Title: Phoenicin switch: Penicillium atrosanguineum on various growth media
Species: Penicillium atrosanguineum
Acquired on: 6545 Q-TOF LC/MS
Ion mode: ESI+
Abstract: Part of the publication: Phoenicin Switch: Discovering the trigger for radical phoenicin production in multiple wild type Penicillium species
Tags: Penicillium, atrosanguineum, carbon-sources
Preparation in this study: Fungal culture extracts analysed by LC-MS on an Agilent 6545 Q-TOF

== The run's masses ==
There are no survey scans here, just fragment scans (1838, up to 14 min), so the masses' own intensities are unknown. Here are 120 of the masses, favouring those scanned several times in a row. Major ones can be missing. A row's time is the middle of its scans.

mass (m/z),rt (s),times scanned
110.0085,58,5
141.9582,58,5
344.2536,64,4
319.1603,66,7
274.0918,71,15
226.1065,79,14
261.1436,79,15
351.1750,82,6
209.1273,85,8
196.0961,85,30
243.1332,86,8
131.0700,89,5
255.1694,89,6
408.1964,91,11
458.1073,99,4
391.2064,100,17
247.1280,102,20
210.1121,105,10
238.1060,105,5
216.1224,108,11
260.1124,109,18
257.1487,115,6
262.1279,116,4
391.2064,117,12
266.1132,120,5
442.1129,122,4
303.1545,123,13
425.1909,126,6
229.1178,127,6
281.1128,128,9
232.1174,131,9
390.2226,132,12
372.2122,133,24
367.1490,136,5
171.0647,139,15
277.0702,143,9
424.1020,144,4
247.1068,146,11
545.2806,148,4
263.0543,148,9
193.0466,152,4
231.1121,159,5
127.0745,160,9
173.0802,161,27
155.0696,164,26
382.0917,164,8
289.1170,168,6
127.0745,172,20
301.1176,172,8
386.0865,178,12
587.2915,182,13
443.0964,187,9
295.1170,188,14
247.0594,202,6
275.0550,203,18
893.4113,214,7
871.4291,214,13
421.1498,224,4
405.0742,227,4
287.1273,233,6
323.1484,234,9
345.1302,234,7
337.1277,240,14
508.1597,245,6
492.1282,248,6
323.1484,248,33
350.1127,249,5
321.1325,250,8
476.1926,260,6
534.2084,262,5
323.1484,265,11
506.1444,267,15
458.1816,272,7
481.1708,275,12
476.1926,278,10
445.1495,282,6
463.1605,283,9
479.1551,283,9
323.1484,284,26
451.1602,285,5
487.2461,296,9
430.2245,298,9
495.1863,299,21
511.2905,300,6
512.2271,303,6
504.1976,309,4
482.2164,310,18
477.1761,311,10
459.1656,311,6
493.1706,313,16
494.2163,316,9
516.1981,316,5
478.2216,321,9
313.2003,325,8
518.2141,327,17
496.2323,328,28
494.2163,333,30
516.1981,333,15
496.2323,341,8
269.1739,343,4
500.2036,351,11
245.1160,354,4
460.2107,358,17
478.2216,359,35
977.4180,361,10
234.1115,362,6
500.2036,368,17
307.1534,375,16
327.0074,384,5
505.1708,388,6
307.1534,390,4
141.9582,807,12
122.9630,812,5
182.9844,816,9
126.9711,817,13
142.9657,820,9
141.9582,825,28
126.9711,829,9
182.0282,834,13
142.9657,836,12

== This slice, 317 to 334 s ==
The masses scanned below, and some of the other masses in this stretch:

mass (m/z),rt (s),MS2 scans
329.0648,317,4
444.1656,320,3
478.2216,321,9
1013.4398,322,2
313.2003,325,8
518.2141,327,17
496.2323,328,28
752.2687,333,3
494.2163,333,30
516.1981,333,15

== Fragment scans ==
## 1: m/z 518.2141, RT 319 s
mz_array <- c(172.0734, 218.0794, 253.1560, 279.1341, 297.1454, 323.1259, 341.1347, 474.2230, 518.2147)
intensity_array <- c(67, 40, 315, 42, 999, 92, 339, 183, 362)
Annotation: Best ion formula, uncertain: C28H33NNaO7+.
Annotated peaks: 172.0734 = C9H11NNaO+; 218.0794 = C10H13NNaO3+; 253.1560 = C16H22NaO+; 279.1341 = C17H20NaO2+; 297.1454 = C17H22NaO3+; 341.1347 = C18H22NaO5+; 474.2230 = C27H33NNaO5+; 518.2147 = precursor

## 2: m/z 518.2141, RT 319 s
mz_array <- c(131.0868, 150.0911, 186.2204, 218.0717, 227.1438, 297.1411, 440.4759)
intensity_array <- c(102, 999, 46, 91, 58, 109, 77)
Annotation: Best ion formula, uncertain: C28H33NNaO7+. This scan alone may not settle the call.
Annotated peaks: 150.0911 = C9H12NO+; 227.1438 = C16H19O+

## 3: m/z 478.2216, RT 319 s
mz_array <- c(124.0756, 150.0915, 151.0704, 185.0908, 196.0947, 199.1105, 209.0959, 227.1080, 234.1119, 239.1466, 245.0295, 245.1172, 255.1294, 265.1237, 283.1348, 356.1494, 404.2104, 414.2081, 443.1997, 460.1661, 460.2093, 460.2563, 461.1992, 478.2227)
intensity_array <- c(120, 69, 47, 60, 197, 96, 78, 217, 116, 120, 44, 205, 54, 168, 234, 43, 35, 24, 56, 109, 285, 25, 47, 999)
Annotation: Best ion formula, uncertain: C28H32NO6+.
Annotated peaks: 124.0756 = C7H10NO+; 150.0915 = C9H12NO+; 199.1105 = C14H15O+; 209.0959 = C15H13O+; 227.1080 = C15H15O2+; 234.1119 = C13H16NO3+; 245.1172 = C15H17O3+; 265.1237 = C18H17O2+; 283.1348 = C21H17N+•; 356.1494 = C20H22NO5+; 414.2081 = C27H28NO3+; 460.2093 = C28H30NO5+; 478.2227 = precursor

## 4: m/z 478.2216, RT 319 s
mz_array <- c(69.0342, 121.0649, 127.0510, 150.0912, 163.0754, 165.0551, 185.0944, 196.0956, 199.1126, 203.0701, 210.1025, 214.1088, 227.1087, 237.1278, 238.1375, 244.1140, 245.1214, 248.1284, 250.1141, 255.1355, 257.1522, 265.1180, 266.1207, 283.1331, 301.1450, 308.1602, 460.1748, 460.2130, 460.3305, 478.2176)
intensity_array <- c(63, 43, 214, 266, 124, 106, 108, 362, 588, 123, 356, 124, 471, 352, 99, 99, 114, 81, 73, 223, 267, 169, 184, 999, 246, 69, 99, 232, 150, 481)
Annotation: Best ion formula, uncertain: C28H32NO6+.
Annotated peaks: 69.0342 = C4H5O+; 121.0649 = C8H9O+; 150.0912 = C9H12NO+; 163.0754 = C10H11O2+; 165.0551 = C9H9O3+; 196.0956 = C10H14NO3+; 199.1126 = C14H15O+; 203.0701 = C12H11O3+; 210.1025 = C15H14O+•; 237.1278 = C17H17O+; 245.1214 = C18H15N+•; 248.1284 = C14H18NO3+; 257.1522 = C17H21O2+; 283.1331 = C18H19O3+; 301.1450 = C18H21O4+; 460.2130 = C28H30NO5+; 478.2176 = precursor

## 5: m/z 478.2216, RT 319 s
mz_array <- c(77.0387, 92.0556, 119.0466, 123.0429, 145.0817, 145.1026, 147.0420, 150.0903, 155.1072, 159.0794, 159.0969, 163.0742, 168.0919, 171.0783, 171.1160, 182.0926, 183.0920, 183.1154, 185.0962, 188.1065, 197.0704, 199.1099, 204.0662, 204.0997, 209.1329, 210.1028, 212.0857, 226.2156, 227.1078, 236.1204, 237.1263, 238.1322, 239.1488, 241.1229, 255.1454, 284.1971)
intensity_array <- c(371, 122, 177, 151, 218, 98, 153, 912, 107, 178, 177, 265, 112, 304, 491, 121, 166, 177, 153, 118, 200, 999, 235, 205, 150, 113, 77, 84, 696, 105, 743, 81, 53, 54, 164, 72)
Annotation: Best ion formula, uncertain: C28H32NO6+. This scan alone may not settle the call.
Annotated peaks: 77.0387 = C6H5+; 150.0903 = C9H12NO+; 155.1072 = C9H15O2+; 159.0794 = C11H11O+; 163.0742 = C10H11O2+; 171.1160 = C13H15+; 182.0926 = C10H14O3+•; 185.0962 = C13H13O+; 188.1065 = C12H14NO+; 204.0662 = C11H10NO3+; 209.1329 = C16H17+; 210.1028 = C15H14O+•; 227.1078 = C15H15O2+; 236.1204 = C17H16O+•; 237.1263 = C17H17O+; 239.1488 = C10H23O6+; 241.1229 = C16H17O2+; 255.1454 = C13H21NO4+•

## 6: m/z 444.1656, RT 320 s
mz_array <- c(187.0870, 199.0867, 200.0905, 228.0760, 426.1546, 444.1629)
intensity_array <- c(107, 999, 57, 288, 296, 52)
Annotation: Likely formula C24H21N5O4 ([M+H]+, ion C24H22N5O4+). Class: Diazanaphthalenes.
Annotated peaks: 187.0870 = C11H11N2O+; 199.0867 = C12H11N2O+; 228.0760 = C12H10N3O2+; 426.1546 = C24H20N5O3+; 444.1629 = precursor
Ranked candidates for C24H21N5O4 [M+H]+: 42% BRD-K35234321-001-01-9, CC1C(=O)N2c3ccccc3C3(O)CC4C(=O)NC(C)(c5nc6ccccc6c(=O)n54)N1C23; 4% Fumiquinazoline, CC1NC2N(C1=O)c1ccccc1C21CC2C(=O)NC(C)(O1)c1nc3ccccc3c(=O)n12; 54% none of these

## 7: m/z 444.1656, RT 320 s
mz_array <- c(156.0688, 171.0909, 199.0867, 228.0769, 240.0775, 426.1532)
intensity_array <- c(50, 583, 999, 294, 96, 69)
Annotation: Likely formula C24H21N5O4 ([M+H]+, ion C24H22N5O4+). Class: Diazanaphthalenes.
Annotated peaks: 171.0909 = C11H11N2+; 199.0867 = C12H11N2O+; 228.0769 = C12H10N3O2+; 240.0775 = C13H10N3O2+; 426.1532 = C24H20N5O3+

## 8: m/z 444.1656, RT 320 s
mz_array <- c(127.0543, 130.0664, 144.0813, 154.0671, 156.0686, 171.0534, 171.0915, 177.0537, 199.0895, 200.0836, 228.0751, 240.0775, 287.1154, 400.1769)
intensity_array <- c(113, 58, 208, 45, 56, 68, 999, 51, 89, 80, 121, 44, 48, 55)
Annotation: Likely formula C24H21N5O4 ([M+H]+, ion C24H22N5O4+). Class: Diazanaphthalenes.
Annotated peaks: 127.0543 = C10H7+; 144.0813 = C10H10N+; 171.0915 = C11H11N2+; 177.0537 = C10H9O3+; 228.0751 = C12H10N3O2+; 240.0775 = C13H10N3O2+; 400.1769 = C23H22N5O2+
Ranked candidates for C24H21N5O4 [M+H]+: 25% BRD-K35234321-001-01-9, CC1C(=O)N2c3ccccc3C3(O)CC4C(=O)NC(C)(c5nc6ccccc6c(=O)n54)N1C23; 3% Fumiquinazoline, CC1NC2N(C1=O)c1ccccc1C21CC2C(=O)NC(C)(O1)c1nc3ccccc3c(=O)n12; 3% CC1NC2N(C1=O)c1ccccc1C21CC2c3nc4ccccc4c(=O)n3C(O1)C(=O)N2C; 69% none of these

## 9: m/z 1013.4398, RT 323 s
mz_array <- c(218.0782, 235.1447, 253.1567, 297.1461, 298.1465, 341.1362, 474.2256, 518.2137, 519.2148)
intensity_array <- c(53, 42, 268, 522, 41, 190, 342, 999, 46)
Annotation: Best ion formula, uncertain: C56H66N2NaO14+.
Annotated peaks: 218.0782 = C10H13NNaO3+; 253.1567 = C16H22NaO+

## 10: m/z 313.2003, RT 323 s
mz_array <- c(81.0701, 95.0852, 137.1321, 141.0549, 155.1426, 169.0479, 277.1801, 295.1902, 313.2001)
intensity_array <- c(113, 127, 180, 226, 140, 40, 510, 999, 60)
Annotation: Likely formula C17H28O5 ([M+H]+, ion C17H29O5+). Class: Fatty Acyls.
Annotated peaks: 81.0701 = C6H9+; 95.0852 = C7H11+; 137.1321 = C10H17+; 141.0549 = C7H9O3+; 155.1426 = C10H19O+; 277.1801 = C17H25O3+; 295.1902 = C17H27O4+; 313.2001 = precursor
Ranked candidates for C17H28O5 [M+H]+: 18% CCCCCCCC(O)CC(O)Cc1cc(O)c(C)c(=O)o1; 82% none of these

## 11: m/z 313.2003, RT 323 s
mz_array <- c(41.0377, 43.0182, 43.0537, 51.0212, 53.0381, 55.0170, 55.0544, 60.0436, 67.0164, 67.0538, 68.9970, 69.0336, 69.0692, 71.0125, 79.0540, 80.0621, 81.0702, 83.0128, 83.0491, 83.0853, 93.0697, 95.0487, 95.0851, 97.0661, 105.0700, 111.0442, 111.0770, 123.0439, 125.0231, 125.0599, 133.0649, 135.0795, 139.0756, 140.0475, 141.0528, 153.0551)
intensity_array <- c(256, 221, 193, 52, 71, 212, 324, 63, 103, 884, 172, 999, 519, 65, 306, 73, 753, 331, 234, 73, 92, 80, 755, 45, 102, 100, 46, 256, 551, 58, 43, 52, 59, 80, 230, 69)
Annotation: Likely formula C17H28O5 ([M+H]+, ion C17H29O5+).
Annotated peaks: 41.0377 = C3H5+; 43.0182 = C2H3O+; 43.0537 = C3H7+; 53.0381 = C4H5+; 55.0170 = C3H3O+; 55.0544 = C4H7+; 67.0538 = C5H7+; 68.9970 = C3HO2+; 69.0336 = C4H5O+; 69.0692 = C5H9+; 71.0125 = C3H3O2+; 79.0540 = C6H7+; 81.0702 = C6H9+; 83.0128 = C4H3O2+; 83.0491 = C5H7O+; 83.0853 = C6H11+; 93.0697 = C7H9+; 95.0487 = C6H7O+; 95.0851 = C7H11+; 105.0700 = C8H9+; 111.0442 = C6H7O2+; 123.0439 = C7H7O2+; 125.0231 = C6H5O3+; 125.0599 = C7H9O2+; 133.0649 = C9H9O+; 135.0795 = C9H11O+; 139.0756 = C8H11O2+; 153.0551 = C8H9O3+

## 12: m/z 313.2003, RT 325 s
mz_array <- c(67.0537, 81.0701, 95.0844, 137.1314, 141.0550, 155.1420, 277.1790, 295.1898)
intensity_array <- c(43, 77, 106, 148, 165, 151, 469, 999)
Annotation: Likely formula C17H28O5 ([M+H]+, ion C17H29O5+).
Annotated peaks: 67.0537 = C5H7+; 81.0701 = C6H9+; 95.0844 = C7H11+; 137.1314 = C10H17+; 141.0550 = C7H9O3+; 155.1420 = C10H19O+; 277.1790 = C17H25O3+; 295.1898 = C17H27O4+
Ranked candidates for C17H28O5 [M+H]+: 18% CCCCCCCC(O)CC(O)Cc1cc(O)c(C)c(=O)o1; 82% none of these

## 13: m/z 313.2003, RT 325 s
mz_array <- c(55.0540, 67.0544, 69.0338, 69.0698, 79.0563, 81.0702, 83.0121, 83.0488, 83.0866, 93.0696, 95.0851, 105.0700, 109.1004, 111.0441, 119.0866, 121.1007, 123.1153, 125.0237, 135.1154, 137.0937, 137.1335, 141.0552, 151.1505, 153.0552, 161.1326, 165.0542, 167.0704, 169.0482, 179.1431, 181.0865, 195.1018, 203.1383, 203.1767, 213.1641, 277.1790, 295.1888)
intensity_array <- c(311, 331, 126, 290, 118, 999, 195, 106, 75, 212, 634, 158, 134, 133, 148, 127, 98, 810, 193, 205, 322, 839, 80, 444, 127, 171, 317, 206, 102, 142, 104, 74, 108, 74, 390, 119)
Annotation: Likely formula C17H28O5 ([M+H]+, ion C17H29O5+).
Annotated peaks: 55.0540 = C4H7+; 67.0544 = C5H7+; 69.0338 = C4H5O+; 69.0698 = C5H9+; 81.0702 = C6H9+; 83.0121 = C4H3O2+; 83.0488 = C5H7O+; 83.0866 = C6H11+; 93.0696 = C7H9+; 95.0851 = C7H11+; 105.0700 = C8H9+; 109.1004 = C8H13+; 111.0441 = C6H7O2+; 121.1007 = C9H13+; 125.0237 = C6H5O3+; 141.0552 = C7H9O3+; 153.0552 = C8H9O3+; 161.1326 = C12H17+; 165.0542 = C9H9O3+; 167.0704 = C9H11O3+; 179.1431 = C12H19O+; 181.0865 = C10H13O3+; 195.1018 = C11H15O3+; 213.1641 = C16H21+; 277.1790 = C17H25O3+; 295.1888 = C17H27O4+

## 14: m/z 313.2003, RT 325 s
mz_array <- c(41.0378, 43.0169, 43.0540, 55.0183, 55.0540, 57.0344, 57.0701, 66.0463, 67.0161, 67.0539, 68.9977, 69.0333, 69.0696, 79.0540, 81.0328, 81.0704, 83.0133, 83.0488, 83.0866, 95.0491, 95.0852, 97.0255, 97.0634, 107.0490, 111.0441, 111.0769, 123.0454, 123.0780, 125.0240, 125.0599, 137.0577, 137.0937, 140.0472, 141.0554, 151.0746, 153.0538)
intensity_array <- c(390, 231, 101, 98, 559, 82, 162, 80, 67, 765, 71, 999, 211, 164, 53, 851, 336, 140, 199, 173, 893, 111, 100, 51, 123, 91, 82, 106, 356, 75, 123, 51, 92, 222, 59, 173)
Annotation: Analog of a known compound (Cc1c(O)cc(CC(O)C(C)C(O)C(C)C)oc1=O); mass difference +42.0470, +C3H6. Formula C17H28O5, [M+H]+. The formula is firmer than the structure.
Annotated peaks: 41.0378 = C3H5+; 43.0169 = C2H3O+; 43.0540 = C3H7+; 55.0183 = C3H3O+; 55.0540 = C4H7+; 57.0344 = C3H5O+; 57.0701 = C4H9+; 67.0539 = C5H7+; 68.9977 = C3HO2+; 69.0333 = C4H5O+; 69.0696 = C5H9+; 79.0540 = C6H7+; 81.0328 = C5H5O+; 81.0704 = C6H9+; 83.0133 = C4H3O2+; 83.0488 = C5H7O+; 83.0866 = C6H11+; 95.0491 = C6H7O+; 95.0852 = C7H11+; 111.0441 = C6H7O2+; 125.0240 = C6H5O3+; 125.0599 = C7H9O2+; 141.0554 = C7H9O3+; 153.0538 = C8H9O3+

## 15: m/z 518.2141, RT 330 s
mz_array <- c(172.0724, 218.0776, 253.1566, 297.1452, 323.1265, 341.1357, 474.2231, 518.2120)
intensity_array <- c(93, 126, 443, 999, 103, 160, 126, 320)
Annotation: Best ion formula, uncertain: C28H33NNaO7+.
Annotated peaks: 172.0724 = C9H11NNaO+; 218.0776 = C10H13NNaO3+; 253.1566 = C16H22NaO+; 297.1452 = C17H22NaO3+; 341.1357 = C18H22NaO5+; 474.2231 = C27H33NNaO5+; 518.2120 = precursor

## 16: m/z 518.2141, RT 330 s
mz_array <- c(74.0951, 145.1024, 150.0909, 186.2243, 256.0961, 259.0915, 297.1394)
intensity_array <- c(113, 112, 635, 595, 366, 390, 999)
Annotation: Best ion formula, uncertain: C28H33NNaO7+. This scan alone may not settle the call.

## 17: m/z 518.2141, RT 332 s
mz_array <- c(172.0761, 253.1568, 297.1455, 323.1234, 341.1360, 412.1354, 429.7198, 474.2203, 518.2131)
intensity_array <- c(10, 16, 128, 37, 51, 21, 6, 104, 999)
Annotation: Best ion formula, uncertain: C28H33NNaO7+.
Annotated peaks: 172.0761 = C11H10NO+; 297.1455 = C17H22NaO3+; 323.1234 = C18H20NaO4+; 412.1354 = C20H23NNaO7+; 518.2131 = precursor

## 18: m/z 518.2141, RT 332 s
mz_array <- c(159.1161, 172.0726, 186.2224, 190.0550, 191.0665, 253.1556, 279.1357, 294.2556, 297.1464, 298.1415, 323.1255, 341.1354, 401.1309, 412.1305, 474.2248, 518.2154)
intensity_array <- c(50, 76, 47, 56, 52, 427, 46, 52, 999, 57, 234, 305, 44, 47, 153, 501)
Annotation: Best ion formula, uncertain: C28H33NNaO7+.
Annotated peaks: 159.1161 = C12H15+; 172.0726 = C9H11NNaO+; 191.0665 = C9H12NaO3+; 253.1556 = C16H22NaO+; 279.1357 = C17H20NaO2+; 298.1415 = C16H21NNaO3+; 341.1354 = C18H22NaO5+; 474.2248 = C27H33NNaO5+; 518.2154 = precursor

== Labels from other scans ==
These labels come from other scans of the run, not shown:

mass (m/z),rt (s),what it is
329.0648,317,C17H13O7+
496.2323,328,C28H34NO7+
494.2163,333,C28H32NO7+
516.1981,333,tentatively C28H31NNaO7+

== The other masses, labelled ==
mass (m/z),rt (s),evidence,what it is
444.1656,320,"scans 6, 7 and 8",probably C24H21N5O4 [M+H]+
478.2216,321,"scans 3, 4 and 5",tentatively C28H32NO6+
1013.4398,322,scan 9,tentatively C56H66N2NaO14+
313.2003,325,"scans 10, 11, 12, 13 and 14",probably C17H28O5 [M+H]+
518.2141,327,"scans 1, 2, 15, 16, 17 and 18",tentatively C28H33NNaO7+
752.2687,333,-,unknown